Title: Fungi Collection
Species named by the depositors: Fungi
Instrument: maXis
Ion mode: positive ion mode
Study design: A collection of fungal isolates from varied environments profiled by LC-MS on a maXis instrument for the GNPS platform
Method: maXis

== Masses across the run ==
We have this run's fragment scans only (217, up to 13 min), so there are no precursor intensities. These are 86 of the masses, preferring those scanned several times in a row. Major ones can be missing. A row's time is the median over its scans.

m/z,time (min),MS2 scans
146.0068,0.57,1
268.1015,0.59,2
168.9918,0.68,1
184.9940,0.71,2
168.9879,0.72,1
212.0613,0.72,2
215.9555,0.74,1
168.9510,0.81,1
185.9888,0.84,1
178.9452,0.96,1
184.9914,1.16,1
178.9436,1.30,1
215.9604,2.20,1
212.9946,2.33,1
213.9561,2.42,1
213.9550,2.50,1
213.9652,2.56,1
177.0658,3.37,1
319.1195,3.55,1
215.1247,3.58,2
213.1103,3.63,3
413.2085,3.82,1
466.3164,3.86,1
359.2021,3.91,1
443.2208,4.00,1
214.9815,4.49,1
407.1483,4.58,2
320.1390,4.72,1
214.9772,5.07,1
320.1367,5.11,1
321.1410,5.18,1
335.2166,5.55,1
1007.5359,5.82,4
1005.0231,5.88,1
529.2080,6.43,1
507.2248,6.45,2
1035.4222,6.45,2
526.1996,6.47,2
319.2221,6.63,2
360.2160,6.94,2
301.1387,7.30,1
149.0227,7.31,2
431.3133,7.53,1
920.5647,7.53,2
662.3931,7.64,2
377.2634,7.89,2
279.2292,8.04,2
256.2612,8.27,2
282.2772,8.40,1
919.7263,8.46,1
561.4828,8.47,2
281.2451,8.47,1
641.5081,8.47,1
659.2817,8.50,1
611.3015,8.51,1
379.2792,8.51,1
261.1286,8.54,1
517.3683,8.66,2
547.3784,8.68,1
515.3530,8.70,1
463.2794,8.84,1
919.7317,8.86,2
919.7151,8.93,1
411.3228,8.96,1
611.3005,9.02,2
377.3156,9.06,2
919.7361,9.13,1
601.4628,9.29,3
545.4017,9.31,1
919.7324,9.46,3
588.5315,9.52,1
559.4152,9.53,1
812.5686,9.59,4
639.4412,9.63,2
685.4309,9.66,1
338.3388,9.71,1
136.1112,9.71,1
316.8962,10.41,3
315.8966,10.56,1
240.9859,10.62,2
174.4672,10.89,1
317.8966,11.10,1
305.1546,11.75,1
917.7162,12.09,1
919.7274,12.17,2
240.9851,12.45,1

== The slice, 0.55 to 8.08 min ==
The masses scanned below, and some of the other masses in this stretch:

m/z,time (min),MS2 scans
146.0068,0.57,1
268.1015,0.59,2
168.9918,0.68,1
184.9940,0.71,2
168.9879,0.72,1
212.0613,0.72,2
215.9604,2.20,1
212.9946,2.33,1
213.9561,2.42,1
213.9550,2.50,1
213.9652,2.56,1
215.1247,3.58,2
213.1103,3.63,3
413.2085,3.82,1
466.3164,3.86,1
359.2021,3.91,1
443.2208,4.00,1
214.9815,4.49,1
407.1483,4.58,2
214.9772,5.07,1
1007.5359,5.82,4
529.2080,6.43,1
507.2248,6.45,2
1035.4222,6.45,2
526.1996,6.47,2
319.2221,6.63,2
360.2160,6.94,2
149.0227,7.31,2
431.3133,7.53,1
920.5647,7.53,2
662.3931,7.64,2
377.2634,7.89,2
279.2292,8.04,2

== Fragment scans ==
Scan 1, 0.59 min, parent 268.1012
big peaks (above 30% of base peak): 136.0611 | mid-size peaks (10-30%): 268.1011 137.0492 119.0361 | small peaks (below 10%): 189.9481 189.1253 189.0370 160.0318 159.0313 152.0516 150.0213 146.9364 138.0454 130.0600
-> Tentatively Adenosine, Nc1ncnc2c1ncn2C1OC(CO)C(O)C1O or a related isomer (C10H13N5O4, [M+H]+). Confidence 0.52. Class: Purine nucleosides. This scan alone may not settle the call.
Fragment ions: 119.0361 = C5H3N4+ loss of C5H11NO4 | 136.0611 = C5H6N5+ loss of C5H8O4 | 268.1011 = C10H14N5O4+ precursor
Structure candidates for C10H13N5O4 [M+H]+, most likely first: 0.18 Adenosine, Nc1ncnc2c1ncn2C1OC(CO)C(O)C1O | 0.09 2-(6-aminopurin-9-yl)-5-methoxyoxolane-3,4-diol, COC1OC(n2cnc3c(N)ncnc32)C(O)C1O | 0.73 not listed

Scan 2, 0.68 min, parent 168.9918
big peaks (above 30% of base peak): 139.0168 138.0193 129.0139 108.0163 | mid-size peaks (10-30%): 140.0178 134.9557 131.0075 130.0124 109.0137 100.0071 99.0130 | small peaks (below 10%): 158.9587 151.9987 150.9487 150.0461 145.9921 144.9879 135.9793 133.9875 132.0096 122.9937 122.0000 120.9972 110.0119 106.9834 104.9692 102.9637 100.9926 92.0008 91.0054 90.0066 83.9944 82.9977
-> Probably not a sample metabolite as such: magnesium adduct ion, MgC6H6O2Cl+. Confidence 0.50.

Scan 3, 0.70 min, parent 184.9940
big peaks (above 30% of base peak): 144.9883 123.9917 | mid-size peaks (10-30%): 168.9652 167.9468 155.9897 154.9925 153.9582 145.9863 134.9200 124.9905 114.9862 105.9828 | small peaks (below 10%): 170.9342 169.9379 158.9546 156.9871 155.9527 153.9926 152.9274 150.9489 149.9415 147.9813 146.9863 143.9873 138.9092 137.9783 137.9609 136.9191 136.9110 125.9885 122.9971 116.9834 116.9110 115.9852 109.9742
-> Reads as inorganic or metal-containing ion. Confidence 0.80.

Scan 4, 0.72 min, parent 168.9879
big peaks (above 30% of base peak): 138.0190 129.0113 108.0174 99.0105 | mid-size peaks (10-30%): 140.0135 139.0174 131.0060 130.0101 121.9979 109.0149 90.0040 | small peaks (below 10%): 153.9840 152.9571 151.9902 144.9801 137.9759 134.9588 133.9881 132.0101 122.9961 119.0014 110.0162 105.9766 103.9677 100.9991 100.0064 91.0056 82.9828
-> Probably not a sample metabolite as such: magnesium adduct ion, MgC6H6O2Cl+. Confidence 0.50.

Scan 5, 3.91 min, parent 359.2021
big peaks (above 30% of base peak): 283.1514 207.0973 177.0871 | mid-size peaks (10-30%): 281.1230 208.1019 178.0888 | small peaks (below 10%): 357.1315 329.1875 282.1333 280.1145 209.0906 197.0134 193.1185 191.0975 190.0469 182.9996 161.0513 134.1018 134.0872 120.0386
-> Ion formula C14H27N6O5+; adduct and structure open. Confidence 0.97. Class: Organonitrogen compounds.
Fragment ions: 207.0973 = C7H15N2O5+ loss of C7H12N4 | 281.1230 = C12H17N4O4+ | 283.1514 = C11H19N6O3+ loss of C3H8O2

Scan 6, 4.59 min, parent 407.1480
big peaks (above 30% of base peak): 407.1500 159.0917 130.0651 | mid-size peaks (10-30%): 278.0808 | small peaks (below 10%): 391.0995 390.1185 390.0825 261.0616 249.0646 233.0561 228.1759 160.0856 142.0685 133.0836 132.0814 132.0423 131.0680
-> C25H19N4O2+; most likely C25H18N4O2 as [M+H]+. No structure assigned. Confidence 0.73.
Fragment ions: 130.0651 = C9H8N+ | 132.0814 = C9H10N+ | 159.0917 = C10H11N2+ | 160.0856 = C9H10N3+ | 249.0646 = C15H9N2O2+ loss of C10H10N2 | 407.1500 = C25H19N4O2+ precursor
Structure candidates for C25H18N4O2 [M+H]+, most likely first: 0.49 Asperlicin C, O=C1NC(Cc2c[nH]c3ccccc23)c2nc3ccccc3c(=O)n2-c2ccccc21 | 0.03 O=C1c2ccccc2-n2c(nc3ccccc3c2=O)C2CC3c4ccccc4NC3N12 (in silico) | 0.48 not listed

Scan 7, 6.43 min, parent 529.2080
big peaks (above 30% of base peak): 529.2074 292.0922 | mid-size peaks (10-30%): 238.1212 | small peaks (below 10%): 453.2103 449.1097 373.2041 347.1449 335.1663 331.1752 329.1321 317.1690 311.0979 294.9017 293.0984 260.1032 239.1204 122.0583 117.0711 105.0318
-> C32H30N2O4, seen as [M+Na]+; assigned to Asperphenamate, O=C(NC(COC(=O)C(Cc1ccccc1)NC(=O)c1ccccc1)Cc1ccccc1)c1ccccc1. Confidence 0.93. Class: Carboxylic acids and derivatives.
Fragment ions: 117.0711 = C9H9+ | 260.1032 = C16H15NNaO+ | 292.0922 = C16H15NNaO3+ | 311.0979 = C15H16N2NaO4+ | 347.1449 = C26H19O+ loss of C6H11N2NaO3 | 529.2074 = C32H30N2NaO4+ precursor
Structure candidates for C32H30N2O4 [M+Na]+, most likely first: 0.93 Asperphenamate, O=C(NC(COC(=O)C(Cc1ccccc1)NC(=O)c1ccccc1)Cc1ccccc1)c1ccccc1 | 0.07 not listed

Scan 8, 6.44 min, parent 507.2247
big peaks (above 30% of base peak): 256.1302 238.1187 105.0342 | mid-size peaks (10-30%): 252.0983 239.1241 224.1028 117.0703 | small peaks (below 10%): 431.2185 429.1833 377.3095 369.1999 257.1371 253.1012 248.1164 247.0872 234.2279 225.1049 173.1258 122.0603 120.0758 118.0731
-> Comes out with scan 7, and the two masses fit one molecule, C32H30N2O4, as [M+Na]+ there and [M+H]+ here. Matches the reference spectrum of Asperphenamate. Formula C32H30N2O4, ion [M+H]+, structure O=C(NC(COC(=O)C(Cc1ccccc1)NC(=O)c1ccccc1)Cc1ccccc1)c1ccccc1. (Carboxylic acids and derivatives).
Fragment ions: 105.0342 = C7H5O+ benzoyl | 117.0703 = C9H9+ | 122.0603 = C7H8NO+ (*NC(=O)c1ccccc1) | 256.1302 = C16H18NO2+

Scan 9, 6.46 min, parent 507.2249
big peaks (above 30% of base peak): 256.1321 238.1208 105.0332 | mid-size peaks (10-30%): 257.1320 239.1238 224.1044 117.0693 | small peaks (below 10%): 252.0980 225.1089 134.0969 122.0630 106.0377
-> Appears at about the same time as scan 7, and the two masses fit one molecule, C32H30N2O4, as [M+Na]+ there and [M+H]+ here. Putatively Asperphenamate (C32H30N2O4, [M+H]+): O=C(NC(COC(=O)C(Cc1ccccc1)NC(=O)c1ccccc1)Cc1ccccc1)c1ccccc1. Class: Carboxylic acids and derivatives.
Fragment ions: 105.0332 = C7H5O+ benzoyl | 117.0693 = C9H9+ | 134.0969 = C9H12N+ | 238.1208 = C16H16NO+ (*CC(Cc1ccccc1)NC(=O)c1ccccc1) | 256.1321 = C16H18NO2+ | 257.1320 = C20H17+

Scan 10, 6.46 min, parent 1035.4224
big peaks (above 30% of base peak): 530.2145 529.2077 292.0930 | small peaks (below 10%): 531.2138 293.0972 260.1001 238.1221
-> Comes out with scan 7, and together they fit one molecule, C32H30N2O4, as [M+Na]+ there and [2M+Na]+ here. So this ion is probably C64H60N4NaO8+.

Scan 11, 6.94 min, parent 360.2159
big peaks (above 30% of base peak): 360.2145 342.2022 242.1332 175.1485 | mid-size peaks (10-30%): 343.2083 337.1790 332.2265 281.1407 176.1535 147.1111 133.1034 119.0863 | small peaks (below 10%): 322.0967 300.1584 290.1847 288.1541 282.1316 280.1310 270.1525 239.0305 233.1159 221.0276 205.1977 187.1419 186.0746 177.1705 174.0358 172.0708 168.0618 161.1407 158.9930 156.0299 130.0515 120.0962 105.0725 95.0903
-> Ion formula C21H30NO4+; adduct and structure open. Confidence 0.95.
Fragment ions: 119.0863 = C9H11+ | 156.0299 = C6H6NO4+ | 175.1485 = C13H19+ loss of C8H11NO4 | 186.0746 = C8H12NO4+ loss of C13H18 | 233.1159 = C14H17O3+ loss of C7H13NO | 280.1310 = C18H18NO2+ | 300.1584 = C18H22NO3+ loss of C3H8O | 342.2022 = C21H28NO3+ loss of H2O | 360.2145 = C21H30NO4+ precursor

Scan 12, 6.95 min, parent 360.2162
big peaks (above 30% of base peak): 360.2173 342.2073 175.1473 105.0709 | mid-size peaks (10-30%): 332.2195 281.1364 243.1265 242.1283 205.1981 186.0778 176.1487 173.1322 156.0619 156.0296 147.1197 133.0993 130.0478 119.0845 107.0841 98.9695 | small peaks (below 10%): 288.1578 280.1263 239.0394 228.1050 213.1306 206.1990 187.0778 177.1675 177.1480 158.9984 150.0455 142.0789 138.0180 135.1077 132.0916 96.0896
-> Ion formula C21H30NO4+; adduct and structure open. Confidence 0.96.
Fragment ions: 105.0709 = C8H9+ | 107.0841 = C8H11+ | 119.0845 = C9H11+ | 133.0993 = C10H13+ | 138.0180 = C6H4NO3+ | 156.0296 = C6H6NO4+ | 173.1322 = C13H17+ loss of C8H13NO4 | 175.1473 = C13H19+ loss of C8H11NO4 | 177.1480 = C9H21O3+ loss of C12H9NO | 186.0778 = C8H12NO4+ loss of C13H18 | 288.1578 = C17H22NO3+ loss of C4H8O | 332.2195 = C20H30NO3+ loss of CO | 342.2073 = C21H28NO3+ loss of H2O | 360.2173 = C21H30NO4+ precursor

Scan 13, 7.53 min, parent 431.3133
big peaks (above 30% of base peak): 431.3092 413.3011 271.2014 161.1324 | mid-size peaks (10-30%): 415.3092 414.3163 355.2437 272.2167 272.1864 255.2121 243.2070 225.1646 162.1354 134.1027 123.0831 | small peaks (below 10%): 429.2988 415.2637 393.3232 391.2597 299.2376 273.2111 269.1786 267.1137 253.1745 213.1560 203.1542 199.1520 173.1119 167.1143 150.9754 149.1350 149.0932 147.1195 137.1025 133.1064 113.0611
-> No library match. No confident formula. Precursor loses H2O to 413.3011.

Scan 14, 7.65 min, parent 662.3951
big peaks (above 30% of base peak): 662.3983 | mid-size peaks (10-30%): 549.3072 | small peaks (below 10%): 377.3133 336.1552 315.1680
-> Tentatively Enniatin B, CC(C)C1OC(=O)C(C(C)C)N(C)C(=O)C(C(C)C)OC(=O)C(C(C)C)N(C)C(=O)C(C(C)C)OC(=O)C(C(C)C)N(C)C1=O (C33H57N3O9, [M+Na]+). Confidence 0.68.
Structure candidates for C33H57N3O9 [M+Na]+, most likely first: 0.68 Enniatin B, CC(C)C1OC(=O)C(C(C)C)N(C)C(=O)C(C(C)C)OC(=O)C(C(C)C)N(C)C(=O)C(C(C)C)OC(=O)C(C(C)C)N(C)C1=O | 0.03 Cordycecin A, CC(C)CC1NC(=O)C(C(C)C)OC(=O)C(CC(C)C)NC(=O)C(C(C)C)OC(=O)C(CC(C)C)NC(=O)C(C(C)C)OC1=O | 0.03 CCC(C)C1C(=O)OC(C(C)C)C(=O)N(C)C(C(C)CC)C(=O)OC(C(C)C)C(=O)N(C)C(C(C)CC)C(=O)OCC(=O)N1C | 0.26 not listed

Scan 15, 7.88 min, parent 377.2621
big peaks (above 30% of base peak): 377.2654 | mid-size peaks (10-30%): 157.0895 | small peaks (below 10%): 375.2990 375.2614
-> Tentative composition C21H38NaO4+. Another ion of the same compound would help confirm this.

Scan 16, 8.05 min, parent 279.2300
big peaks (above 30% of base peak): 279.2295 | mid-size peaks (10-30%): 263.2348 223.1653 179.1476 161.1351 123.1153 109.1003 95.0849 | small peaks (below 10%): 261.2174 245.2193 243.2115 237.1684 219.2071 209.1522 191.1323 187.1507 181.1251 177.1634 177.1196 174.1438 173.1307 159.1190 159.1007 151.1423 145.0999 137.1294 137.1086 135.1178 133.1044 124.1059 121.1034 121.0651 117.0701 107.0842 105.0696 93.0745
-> A weak lead: FA 18:3, C18H30O2, [M+H]+.

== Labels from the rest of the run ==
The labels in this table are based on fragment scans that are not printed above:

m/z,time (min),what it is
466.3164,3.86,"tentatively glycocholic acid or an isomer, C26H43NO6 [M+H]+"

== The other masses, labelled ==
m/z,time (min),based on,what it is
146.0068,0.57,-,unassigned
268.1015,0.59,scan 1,"tentatively Adenosine or an isomer, C10H13N5O4 [M+H]+"
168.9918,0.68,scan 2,probably a magnesium adduct ion
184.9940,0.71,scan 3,probably an inorganic or metal-containing ion
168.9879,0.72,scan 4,probably a magnesium adduct ion
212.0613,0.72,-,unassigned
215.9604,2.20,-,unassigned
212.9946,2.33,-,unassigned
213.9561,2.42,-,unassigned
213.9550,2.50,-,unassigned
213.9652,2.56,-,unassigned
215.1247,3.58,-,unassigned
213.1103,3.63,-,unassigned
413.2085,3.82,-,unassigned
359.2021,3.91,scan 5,C14H27N6O5+
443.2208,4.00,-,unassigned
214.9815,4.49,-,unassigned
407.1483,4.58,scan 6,probably C25H18N4O2 [M+H]+
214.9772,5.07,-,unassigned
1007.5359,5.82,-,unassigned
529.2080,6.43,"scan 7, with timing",probably [M+Na]+ of the molecule that gives 507.2248 (putatively Asperphenamate)
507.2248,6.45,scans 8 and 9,"putatively Asperphenamate, C32H30N2O4 [M+H]+"
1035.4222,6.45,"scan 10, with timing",probably [2M+Na]+ of the molecule that gives 507.2248 (putatively Asperphenamate)
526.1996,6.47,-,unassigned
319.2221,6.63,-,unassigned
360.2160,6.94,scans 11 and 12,C21H30NO4+
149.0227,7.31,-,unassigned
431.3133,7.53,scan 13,unassigned
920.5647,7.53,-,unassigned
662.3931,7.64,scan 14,"tentatively Enniatin B, C33H57N3O9 [M+Na]+"
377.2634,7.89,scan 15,tentatively C21H38NaO4+
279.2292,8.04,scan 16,"tentatively FA 18:3, C18H30O2 [M+H]+"

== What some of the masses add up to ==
- At 6.45 min, 3 masses probably come from one molecule, putatively Asperphenamate (C32H30N2O4): 507.2248 [M+H]+, 529.2080 [M+Na]+ and 1035.4222 [2M+Na]+.